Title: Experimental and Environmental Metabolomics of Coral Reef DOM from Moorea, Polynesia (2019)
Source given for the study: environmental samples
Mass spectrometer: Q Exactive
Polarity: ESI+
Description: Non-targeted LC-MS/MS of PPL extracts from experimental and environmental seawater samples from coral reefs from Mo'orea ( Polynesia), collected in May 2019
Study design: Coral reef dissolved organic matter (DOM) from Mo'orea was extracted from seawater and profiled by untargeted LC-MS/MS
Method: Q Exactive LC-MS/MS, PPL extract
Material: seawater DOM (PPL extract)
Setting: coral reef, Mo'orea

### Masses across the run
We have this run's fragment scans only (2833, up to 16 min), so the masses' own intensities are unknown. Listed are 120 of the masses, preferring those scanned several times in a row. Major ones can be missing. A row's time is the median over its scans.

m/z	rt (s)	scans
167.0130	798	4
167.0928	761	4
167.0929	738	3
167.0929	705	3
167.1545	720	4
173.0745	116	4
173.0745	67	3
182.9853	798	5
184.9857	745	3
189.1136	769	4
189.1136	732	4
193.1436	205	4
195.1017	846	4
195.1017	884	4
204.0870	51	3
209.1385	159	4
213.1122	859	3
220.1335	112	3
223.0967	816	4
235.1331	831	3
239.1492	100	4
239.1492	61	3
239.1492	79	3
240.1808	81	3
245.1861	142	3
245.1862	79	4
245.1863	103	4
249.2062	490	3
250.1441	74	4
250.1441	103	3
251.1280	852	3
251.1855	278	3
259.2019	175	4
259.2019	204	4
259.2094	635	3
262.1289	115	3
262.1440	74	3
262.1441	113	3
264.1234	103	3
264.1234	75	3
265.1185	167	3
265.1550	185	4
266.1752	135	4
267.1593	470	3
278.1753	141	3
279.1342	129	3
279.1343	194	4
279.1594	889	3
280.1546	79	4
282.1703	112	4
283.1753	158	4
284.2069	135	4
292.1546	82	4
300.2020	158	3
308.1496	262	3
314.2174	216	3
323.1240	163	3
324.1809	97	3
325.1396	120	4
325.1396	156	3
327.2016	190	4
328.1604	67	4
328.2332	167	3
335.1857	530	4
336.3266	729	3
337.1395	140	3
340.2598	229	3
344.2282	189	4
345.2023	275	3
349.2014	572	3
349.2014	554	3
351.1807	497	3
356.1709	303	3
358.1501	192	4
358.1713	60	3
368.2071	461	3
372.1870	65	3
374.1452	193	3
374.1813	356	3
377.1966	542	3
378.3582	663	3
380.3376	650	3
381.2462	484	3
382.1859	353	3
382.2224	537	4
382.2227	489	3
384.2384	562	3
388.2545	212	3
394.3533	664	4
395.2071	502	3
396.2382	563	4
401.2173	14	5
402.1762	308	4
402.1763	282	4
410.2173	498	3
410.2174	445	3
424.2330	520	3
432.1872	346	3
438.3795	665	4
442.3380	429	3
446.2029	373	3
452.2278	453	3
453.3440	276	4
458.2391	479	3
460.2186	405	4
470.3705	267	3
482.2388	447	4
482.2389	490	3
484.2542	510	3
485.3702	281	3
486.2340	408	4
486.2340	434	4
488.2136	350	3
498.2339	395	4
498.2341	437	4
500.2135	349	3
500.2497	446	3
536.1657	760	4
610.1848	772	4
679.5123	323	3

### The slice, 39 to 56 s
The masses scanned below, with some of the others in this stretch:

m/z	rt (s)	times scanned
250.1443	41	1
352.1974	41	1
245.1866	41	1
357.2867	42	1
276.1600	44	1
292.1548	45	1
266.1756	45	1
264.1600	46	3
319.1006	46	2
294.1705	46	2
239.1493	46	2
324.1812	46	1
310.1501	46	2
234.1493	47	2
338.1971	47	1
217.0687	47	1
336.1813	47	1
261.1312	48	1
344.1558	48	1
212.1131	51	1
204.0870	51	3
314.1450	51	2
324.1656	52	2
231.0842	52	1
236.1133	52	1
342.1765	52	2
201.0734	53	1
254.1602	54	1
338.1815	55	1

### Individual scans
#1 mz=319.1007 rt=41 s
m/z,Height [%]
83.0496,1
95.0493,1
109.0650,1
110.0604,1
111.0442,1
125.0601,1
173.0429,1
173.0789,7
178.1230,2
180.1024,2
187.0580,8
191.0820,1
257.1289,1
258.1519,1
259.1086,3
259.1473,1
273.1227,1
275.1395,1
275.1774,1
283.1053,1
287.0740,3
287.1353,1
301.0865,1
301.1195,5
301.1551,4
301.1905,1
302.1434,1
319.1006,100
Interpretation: Probably not a sample metabolite as such: calcium adduct ion, CaC11H23N2O4S+.

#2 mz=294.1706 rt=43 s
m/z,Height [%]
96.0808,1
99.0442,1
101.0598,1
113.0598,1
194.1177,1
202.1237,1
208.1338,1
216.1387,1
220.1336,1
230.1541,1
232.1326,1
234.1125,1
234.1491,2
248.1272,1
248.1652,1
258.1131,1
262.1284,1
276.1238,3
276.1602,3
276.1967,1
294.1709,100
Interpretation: Ion formula C16H24NO4+; adduct and structure open.
Assigned peaks:
- 96.0808 C6H10N+
- 99.0442 C5H7O2+
- 101.0598 C5H9O2+
- 113.0598 C6H9O2+
- 194.1177 C11H16NO2+
- 202.1237 C13H16NO+ loss of C3H8O3
- 208.1338 C12H18NO2+ loss of C4H6O2
- 216.1387 C14H18NO+ loss of C2H6O3
- 220.1336 C13H18NO2+ loss of C3H6O2
- 230.1541 C15H20NO+ loss of CH2O2 + H2O
- 232.1326 C14H18NO2+ loss of C2H6O2
- 234.1125 C13H16NO3+ loss of C3H8O
- 234.1491 C14H20NO2+ loss of C2H4O2
- 248.1652 C15H22NO2+ loss of CH2O2
- 276.1602 C16H22NO3+ loss of H2O
- 294.1709 precursor

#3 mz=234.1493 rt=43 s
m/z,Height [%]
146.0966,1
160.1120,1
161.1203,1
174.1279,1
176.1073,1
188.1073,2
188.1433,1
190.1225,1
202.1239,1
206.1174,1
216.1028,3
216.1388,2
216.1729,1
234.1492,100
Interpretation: Ion formula C14H20NO2+; adduct and structure open.
Assigned peaks:
- 146.0966 C10H12N+ loss of C4H8O2
- 160.1120 C11H14N+ loss of C3H6O2
- 161.1203 C11H15N+•
- 174.1279 C12H16N+ loss of C2H4O2
- 176.1073 C11H14NO+ loss of C3H6O
- 188.1073 C12H14NO+ loss of C2H6O
- 188.1433 C13H18N+ loss of CH2O2
- 190.1225 C12H16NO+ loss of C2H4O
- 202.1239 C13H16NO+ loss of CH4O
- 206.1174 C12H16NO2+ loss of C2H4
- 216.1388 C14H18NO+ loss of H2O
- 234.1492 precursor

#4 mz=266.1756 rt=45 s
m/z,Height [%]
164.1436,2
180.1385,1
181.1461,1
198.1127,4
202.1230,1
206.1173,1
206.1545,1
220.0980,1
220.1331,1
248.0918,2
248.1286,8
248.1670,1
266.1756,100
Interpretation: Tentative composition C15H24NO3+. A better scan would help confirm this.

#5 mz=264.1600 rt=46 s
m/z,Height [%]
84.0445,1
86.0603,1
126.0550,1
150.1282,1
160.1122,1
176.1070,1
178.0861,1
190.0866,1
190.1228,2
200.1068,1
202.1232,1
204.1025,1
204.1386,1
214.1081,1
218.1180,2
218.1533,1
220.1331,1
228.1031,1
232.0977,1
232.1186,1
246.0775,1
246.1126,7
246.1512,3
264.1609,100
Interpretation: Ion formula C15H22NO3+; adduct and structure open.
Assigned peaks:
- 84.0445 C4H6NO+
- 86.0603 C4H8NO+
- 126.0550 C6H8NO2+
- 150.1282 C10H16N+
- 160.1122 C11H14N+
- 176.1070 C11H14NO+ loss of C4H8O2
- 178.0861 C10H12NO2+ loss of C5H10O
- 190.0866 C11H12NO2+ loss of C4H10O
- 190.1228 C12H16NO+ loss of C3H6O2
- 200.1068 C13H14NO+
- 202.1232 C13H16NO+ loss of C2H6O2
- 204.1025 C12H14NO2+ loss of C3H8O
- 204.1386 C13H18NO+ loss of C2H4O2
- 218.1180 C13H16NO2+ loss of C2H6O
- 218.1533 C14H20NO+ loss of CH2O2
- 220.1331 C13H18NO2+ loss of C2H4O
- 264.1609 precursor

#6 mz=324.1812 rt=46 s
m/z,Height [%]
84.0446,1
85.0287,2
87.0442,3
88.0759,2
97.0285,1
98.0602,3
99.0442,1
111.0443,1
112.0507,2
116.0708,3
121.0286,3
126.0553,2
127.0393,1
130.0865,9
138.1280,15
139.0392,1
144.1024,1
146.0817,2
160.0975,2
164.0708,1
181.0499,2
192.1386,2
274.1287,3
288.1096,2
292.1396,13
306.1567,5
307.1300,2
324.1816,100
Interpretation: Tentative composition C17H26NO5+. A better scan would help confirm this.
Assigned peaks:
- 85.0287 C4H5O2+
- 87.0442 C4H7O2+
- 97.0285 C5H5O2+
- 99.0442 C5H7O2+
- 111.0443 C6H7O2+
- 121.0286 C7H5O2+
- 127.0393 C6H7O3+
- 139.0392 C7H7O3+
- 160.0975 C7H14NO3+
- 164.0708 C9H10NO2+
- 181.0499 C9H9O4+
- 192.1386 C12H18NO+
- 324.1816 precursor

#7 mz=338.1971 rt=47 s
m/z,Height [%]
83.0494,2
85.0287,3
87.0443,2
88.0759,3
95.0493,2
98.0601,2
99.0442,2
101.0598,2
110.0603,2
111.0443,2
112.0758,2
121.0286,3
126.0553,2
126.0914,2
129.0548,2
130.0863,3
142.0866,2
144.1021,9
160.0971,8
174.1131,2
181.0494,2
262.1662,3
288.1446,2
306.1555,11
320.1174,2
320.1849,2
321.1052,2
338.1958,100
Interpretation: Tentative composition C18H28NO5+. A better scan would help confirm this.
Assigned peaks:
- 83.0494 C5H7O+
- 85.0287 C4H5O2+
- 87.0443 C4H7O2+
- 88.0759 C4H10NO+
- 95.0493 C6H7O+
- 98.0601 C5H8NO+
- 99.0442 C5H7O2+
- 101.0598 C5H9O2+
- 110.0603 C6H8NO+
- 111.0443 C6H7O2+
- 112.0758 C6H10NO+
- 121.0286 C7H5O2+
- 126.0553 C6H8NO2+
- 126.0914 C7H12NO+
- 129.0548 C6H9O3+
- 130.0863 C6H12NO2+
- 142.0866 C7H12NO2+
- 144.1021 C7H14NO2+
- 160.0971 C7H14NO3+
- 174.1131 C8H16NO3+
- 181.0494 C9H9O4+
- 262.1662 C12H24NO5+ loss of C6H4
- 338.1958 precursor
Chance of each structure for C18H27NO5 [M+H]+:
- Propanidid, CCCOC(=O)Cc1ccc(OCC(=O)N(CC)CC)c(OC)c1 (0.17)
- other (0.83)

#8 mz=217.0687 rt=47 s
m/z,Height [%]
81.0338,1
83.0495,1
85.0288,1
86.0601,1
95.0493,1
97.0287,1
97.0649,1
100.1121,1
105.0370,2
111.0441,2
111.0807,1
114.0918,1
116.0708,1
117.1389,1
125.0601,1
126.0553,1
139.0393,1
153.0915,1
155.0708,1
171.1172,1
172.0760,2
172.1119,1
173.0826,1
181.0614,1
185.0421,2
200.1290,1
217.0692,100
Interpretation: Tentative composition C7H14NaO6+. A better scan would help confirm this.

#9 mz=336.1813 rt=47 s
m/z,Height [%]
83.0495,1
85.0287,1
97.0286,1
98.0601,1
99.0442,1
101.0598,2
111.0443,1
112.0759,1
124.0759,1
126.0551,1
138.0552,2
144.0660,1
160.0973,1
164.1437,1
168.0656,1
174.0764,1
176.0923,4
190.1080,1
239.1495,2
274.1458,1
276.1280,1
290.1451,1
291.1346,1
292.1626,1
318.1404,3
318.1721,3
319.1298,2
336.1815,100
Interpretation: C18H26NO5+; most likely C18H25NO5 as [M+H]+. No structure assigned. A better scan would help confirm this.
Assigned peaks:
- 83.0495 C5H7O+
- 85.0287 C4H5O2+
- 97.0286 C5H5O2+
- 98.0601 C5H8NO+
- 99.0442 C5H7O2+
- 101.0598 C5H9O2+
- 111.0443 C6H7O2+
- 112.0759 C6H10NO+
- 124.0759 C7H10NO+
- 126.0551 C6H8NO2+
- 138.0552 C7H8NO2+
- 144.0660 C6H10NO3+
- 160.0973 C7H14NO3+
- 164.1437 C11H18N+
- 168.0656 C8H10NO3+
- 174.0764 C7H12NO4+
- 176.0923 C7H14NO4+
- 190.1080 C8H16NO4+
- 336.1815 precursor

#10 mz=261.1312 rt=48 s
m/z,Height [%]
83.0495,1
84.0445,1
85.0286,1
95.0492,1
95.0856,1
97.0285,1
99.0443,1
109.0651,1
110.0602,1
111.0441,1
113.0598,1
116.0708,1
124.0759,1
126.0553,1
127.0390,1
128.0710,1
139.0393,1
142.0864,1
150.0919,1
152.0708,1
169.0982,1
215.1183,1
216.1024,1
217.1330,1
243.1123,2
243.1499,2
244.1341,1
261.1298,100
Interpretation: Ion formula C10H22NaO6+; adduct and structure open. This ion alone may not settle the call.

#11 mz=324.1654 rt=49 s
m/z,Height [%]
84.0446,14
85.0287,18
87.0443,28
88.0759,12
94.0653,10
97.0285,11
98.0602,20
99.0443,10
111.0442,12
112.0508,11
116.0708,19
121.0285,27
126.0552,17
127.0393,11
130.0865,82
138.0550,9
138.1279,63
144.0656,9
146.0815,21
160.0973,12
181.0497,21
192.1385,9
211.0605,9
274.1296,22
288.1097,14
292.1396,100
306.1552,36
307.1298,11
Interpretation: Ion formula C13H26NO8+; adduct and structure open. A better scan would help confirm this.
Assigned peaks:
- 84.0446 C4H6NO+
- 85.0287 C4H5O2+
- 87.0443 C4H7O2+
- 88.0759 C4H10NO+
- 94.0653 C6H8N+
- 97.0285 C5H5O2+
- 98.0602 C5H8NO+
- 99.0443 C5H7O2+
- 111.0442 C6H7O2+
- 116.0708 C5H10NO2+
- 121.0285 C7H5O2+
- 126.0552 C6H8NO2+
- 127.0393 C6H7O3+
- 130.0865 C6H12NO2+
- 138.0550 C7H8NO2+
- 138.1279 C9H16N+
- 144.0656 C6H10NO3+
- 146.0815 C6H12NO3+
- 160.0973 C7H14NO3+
- 192.1385 C12H18NO+
- 211.0605 C10H11O5+
- 274.1296 C12H20NO6+
- 292.1396 C12H22NO7+ loss of CH4O
- 306.1552 C13H24NO7+ loss of H2O

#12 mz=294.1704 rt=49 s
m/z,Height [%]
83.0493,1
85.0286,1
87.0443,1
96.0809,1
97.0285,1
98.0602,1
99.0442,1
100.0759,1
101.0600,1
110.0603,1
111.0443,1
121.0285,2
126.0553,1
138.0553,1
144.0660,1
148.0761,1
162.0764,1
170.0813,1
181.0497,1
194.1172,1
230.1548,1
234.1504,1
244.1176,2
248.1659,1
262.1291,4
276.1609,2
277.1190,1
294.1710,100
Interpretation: Ion formula C16H24NO4+; adduct and structure open.
Assigned peaks:
- 83.0493 C5H7O+
- 85.0286 C4H5O2+
- 87.0443 C4H7O2+
- 96.0809 C6H10N+
- 97.0285 C5H5O2+
- 98.0602 C5H8NO+
- 99.0442 C5H7O2+
- 100.0759 C5H10NO+
- 101.0600 C5H9O2+
- 110.0603 C6H8NO+
- 111.0443 C6H7O2+
- 121.0285 C7H5O2+
- 126.0553 C6H8NO2+
- 138.0553 C7H8NO2+
- 144.0660 C6H10NO3+
- 148.0761 C9H10NO+
- 162.0764 C6H12NO4+
- 170.0813 C8H12NO3+
- 181.0497 C9H9O4+
- 194.1172 C11H16NO2+
- 230.1548 C15H20NO+ loss of CH2O2 + H2O
- 294.1710 precursor

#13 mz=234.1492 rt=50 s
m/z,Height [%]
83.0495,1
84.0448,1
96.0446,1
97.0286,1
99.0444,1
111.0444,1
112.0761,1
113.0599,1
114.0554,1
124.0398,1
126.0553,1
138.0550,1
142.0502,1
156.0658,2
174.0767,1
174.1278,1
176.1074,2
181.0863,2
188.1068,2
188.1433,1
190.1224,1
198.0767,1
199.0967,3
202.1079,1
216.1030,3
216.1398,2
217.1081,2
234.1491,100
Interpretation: Tentative composition C14H20NO2+. A better scan would help confirm this.
Assigned peaks:
- 83.0495 C5H7O+
- 84.0448 C4H6NO+
- 96.0446 C5H6NO+
- 97.0286 C5H5O2+
- 99.0444 C5H7O2+
- 111.0444 C6H7O2+
- 112.0761 C6H10NO+
- 113.0599 C6H9O2+
- 114.0554 C5H8NO2+
- 124.0398 C6H6NO2+
- 126.0553 C6H8NO2+
- 138.0550 C7H8NO2+ loss of C7H12
- 174.1278 C12H16N+ loss of C2H4O2
- 176.1074 C11H14NO+ loss of C3H6O
- 188.1068 C12H14NO+ loss of C2H6O
- 188.1433 C13H18N+ loss of CH2O2
- 190.1224 C12H16NO+ loss of C2H4O
- 234.1491 precursor

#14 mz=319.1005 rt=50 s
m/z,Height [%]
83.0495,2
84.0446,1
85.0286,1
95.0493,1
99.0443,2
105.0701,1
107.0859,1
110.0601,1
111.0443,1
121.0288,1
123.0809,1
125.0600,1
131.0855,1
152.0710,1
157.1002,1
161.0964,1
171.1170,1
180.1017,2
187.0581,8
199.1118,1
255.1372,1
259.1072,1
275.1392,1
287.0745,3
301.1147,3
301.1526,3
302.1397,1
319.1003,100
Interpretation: Tentative composition C11H20NaO9+. A better scan would help confirm this.
Assigned peaks:
- 83.0495 C5H7O+
- 85.0286 C4H5O2+
- 95.0493 C6H7O+
- 99.0443 C5H7O2+
- 105.0701 C8H9+
- 107.0859 C8H11+
- 111.0443 C6H7O2+
- 121.0288 C7H5O2+
- 123.0809 C8H11O+
- 125.0600 C7H9O2+
- 131.0855 C10H11+
- 187.0581 C6H12NaO5+
- 287.0745 C10H16NaO8+ loss of CH4O
- 319.1003 precursor

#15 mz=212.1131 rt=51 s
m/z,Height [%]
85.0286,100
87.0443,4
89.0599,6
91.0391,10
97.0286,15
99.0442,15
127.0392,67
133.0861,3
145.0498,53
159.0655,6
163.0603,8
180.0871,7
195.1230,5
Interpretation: [M+NH4]+ of C7H14O6; a weak lead is Methyl beta-galactoside, COC1OC(CO)C(O)C(O)C1O or something close to it. Class: Organooxygen compounds.
Assigned peaks:
- 85.0286 C4H5O2+
- 89.0599 C4H9O2+
- 91.0391 C3H7O3+
- 97.0286 C5H5O2+
- 99.0442 C5H7O2+
- 127.0392 C6H7O3+
- 145.0498 C6H9O4+
- 159.0655 C7H11O4+ loss of 2 H2O + NH3
- 163.0603 C6H11O5+
- 180.0871 C6H14NO5+ loss of CH4O

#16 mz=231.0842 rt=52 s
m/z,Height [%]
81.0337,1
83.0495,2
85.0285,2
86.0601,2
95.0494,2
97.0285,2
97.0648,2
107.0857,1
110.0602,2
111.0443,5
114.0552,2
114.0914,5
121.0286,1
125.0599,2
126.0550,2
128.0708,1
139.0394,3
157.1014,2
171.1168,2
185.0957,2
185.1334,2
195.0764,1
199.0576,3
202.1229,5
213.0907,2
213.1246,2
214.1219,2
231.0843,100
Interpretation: Tentative composition C8H16NaO6+. A better scan would help confirm this.
Assigned peaks:
- 81.0337 C5H5O+
- 83.0495 C5H7O+
- 85.0285 C4H5O2+
- 95.0494 C6H7O+
- 97.0285 C5H5O2+
- 97.0648 C6H9O+
- 111.0443 C6H7O2+
- 121.0286 C7H5O2+
- 125.0599 C7H9O2+
- 139.0394 C7H7O3+
- 199.0576 C7H12NaO5+ loss of CH4O
- 231.0843 precursor

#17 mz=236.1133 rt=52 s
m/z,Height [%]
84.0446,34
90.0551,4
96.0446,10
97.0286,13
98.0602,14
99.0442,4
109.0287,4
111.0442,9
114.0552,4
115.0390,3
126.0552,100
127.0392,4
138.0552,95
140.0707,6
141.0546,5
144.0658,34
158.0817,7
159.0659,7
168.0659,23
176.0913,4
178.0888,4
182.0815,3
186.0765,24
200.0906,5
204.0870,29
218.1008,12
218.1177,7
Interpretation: Likely Methyl 2-acetamido-2-deoxy-glucopyranoside, COC1OC(CO)C(O)C(O)C1NC(C)=O or a close isomer (C9H17NO6, [M+H]+).
Assigned peaks:
- 84.0446 C4H6NO+
- 90.0551 C3H8NO2+
- 96.0446 C5H6NO+
- 97.0286 C5H5O2+
- 98.0602 C5H8NO+
- 99.0442 C5H7O2+
- 109.0287 C6H5O2+
- 111.0442 C6H7O2+
- 126.0552 C6H8NO2+
- 127.0392 C6H7O3+
- 138.0552 C7H8NO2+
- 140.0707 C7H10NO2+
- 141.0546 C7H9O3+
- 144.0658 C6H10NO3+ loss of C3H8O3
- 158.0817 C7H12NO3+ loss of C2H6O3
- 159.0659 C7H11O4+ loss of C2H7NO2
- 168.0659 C8H10NO3+
- 176.0913 C7H14NO4+ loss of C2H4O2
- 186.0765 C8H12NO4+
- 204.0870 C8H14NO5+ loss of CH4O

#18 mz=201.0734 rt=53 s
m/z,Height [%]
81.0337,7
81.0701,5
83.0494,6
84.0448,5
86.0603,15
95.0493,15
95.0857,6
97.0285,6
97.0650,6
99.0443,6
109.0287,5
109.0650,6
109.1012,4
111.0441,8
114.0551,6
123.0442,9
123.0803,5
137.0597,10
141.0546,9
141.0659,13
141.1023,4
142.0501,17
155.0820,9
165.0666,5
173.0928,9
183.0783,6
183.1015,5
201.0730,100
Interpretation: Tentative composition C7H14NaO5+. A better scan would help confirm this.

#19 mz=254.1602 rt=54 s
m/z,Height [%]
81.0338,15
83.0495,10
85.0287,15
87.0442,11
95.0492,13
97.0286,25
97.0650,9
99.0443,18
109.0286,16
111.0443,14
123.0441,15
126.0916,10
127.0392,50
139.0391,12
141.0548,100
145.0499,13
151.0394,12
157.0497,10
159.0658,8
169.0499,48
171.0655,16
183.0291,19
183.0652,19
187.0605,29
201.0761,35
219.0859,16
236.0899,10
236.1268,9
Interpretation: C10H24NO6+; most likely C10H20O6 as [M+NH4]+. No structure assigned. A better scan would help confirm this.
Assigned peaks:
- 81.0338 C5H5O+
- 83.0495 C5H7O+
- 85.0287 C4H5O2+
- 87.0442 C4H7O2+
- 95.0492 C6H7O+
- 97.0286 C5H5O2+
- 97.0650 C6H9O+
- 99.0443 C5H7O2+
- 109.0286 C6H5O2+
- 111.0443 C6H7O2+
- 123.0441 C7H7O2+
- 127.0392 C6H7O3+
- 139.0391 C7H7O3+
- 141.0548 C7H9O3+
- 159.0658 C7H11O4+

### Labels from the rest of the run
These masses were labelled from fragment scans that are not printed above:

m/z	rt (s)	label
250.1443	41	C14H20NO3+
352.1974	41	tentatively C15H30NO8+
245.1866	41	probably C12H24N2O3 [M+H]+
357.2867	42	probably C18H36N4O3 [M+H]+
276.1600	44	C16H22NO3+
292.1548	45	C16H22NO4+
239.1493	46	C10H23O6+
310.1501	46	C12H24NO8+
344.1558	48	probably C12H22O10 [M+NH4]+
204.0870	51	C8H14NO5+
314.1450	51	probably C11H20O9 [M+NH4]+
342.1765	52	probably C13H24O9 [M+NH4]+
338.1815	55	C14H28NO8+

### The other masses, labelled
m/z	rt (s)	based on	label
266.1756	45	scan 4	tentatively C15H24NO3+
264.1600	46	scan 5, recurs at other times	C15H22NO3+ (perhaps background, or a peak's tail)
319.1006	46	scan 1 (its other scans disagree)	probably a calcium adduct ion
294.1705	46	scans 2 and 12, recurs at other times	C16H24NO4+ (perhaps background, or a peak's tail)
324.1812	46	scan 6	tentatively C17H26NO5+
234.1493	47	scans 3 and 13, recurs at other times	C14H20NO2+ (perhaps background, or a peak's tail)
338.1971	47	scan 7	tentatively C18H28NO5+
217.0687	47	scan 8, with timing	probably [M+Na]+ of the molecule that gives 212.1131 (tentatively Methyl beta-galactoside or an isomer)
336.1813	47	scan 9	probably C18H25NO5 [M+H]+
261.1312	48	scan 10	probably C10H22NaO6+
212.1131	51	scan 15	tentatively Methyl beta-galactoside or an isomer, C7H14O6 [M+NH4]+
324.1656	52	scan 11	probably C13H26NO8+
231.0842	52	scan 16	tentatively C8H16NaO6+
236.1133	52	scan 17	likely Methyl 2-acetamido-2-deoxy-glucopyranoside or an isomer, C9H17NO6 [M+H]+
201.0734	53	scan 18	tentatively C7H14NaO5+
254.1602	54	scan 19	probably C10H20O6 [M+NH4]+

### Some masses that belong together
- At 51 s, 2 masses probably come from one molecule, tentatively Methyl beta-galactoside or an isomer (C7H14O6): 212.1131 [M+NH4]+ and 217.0687 [M+Na]+.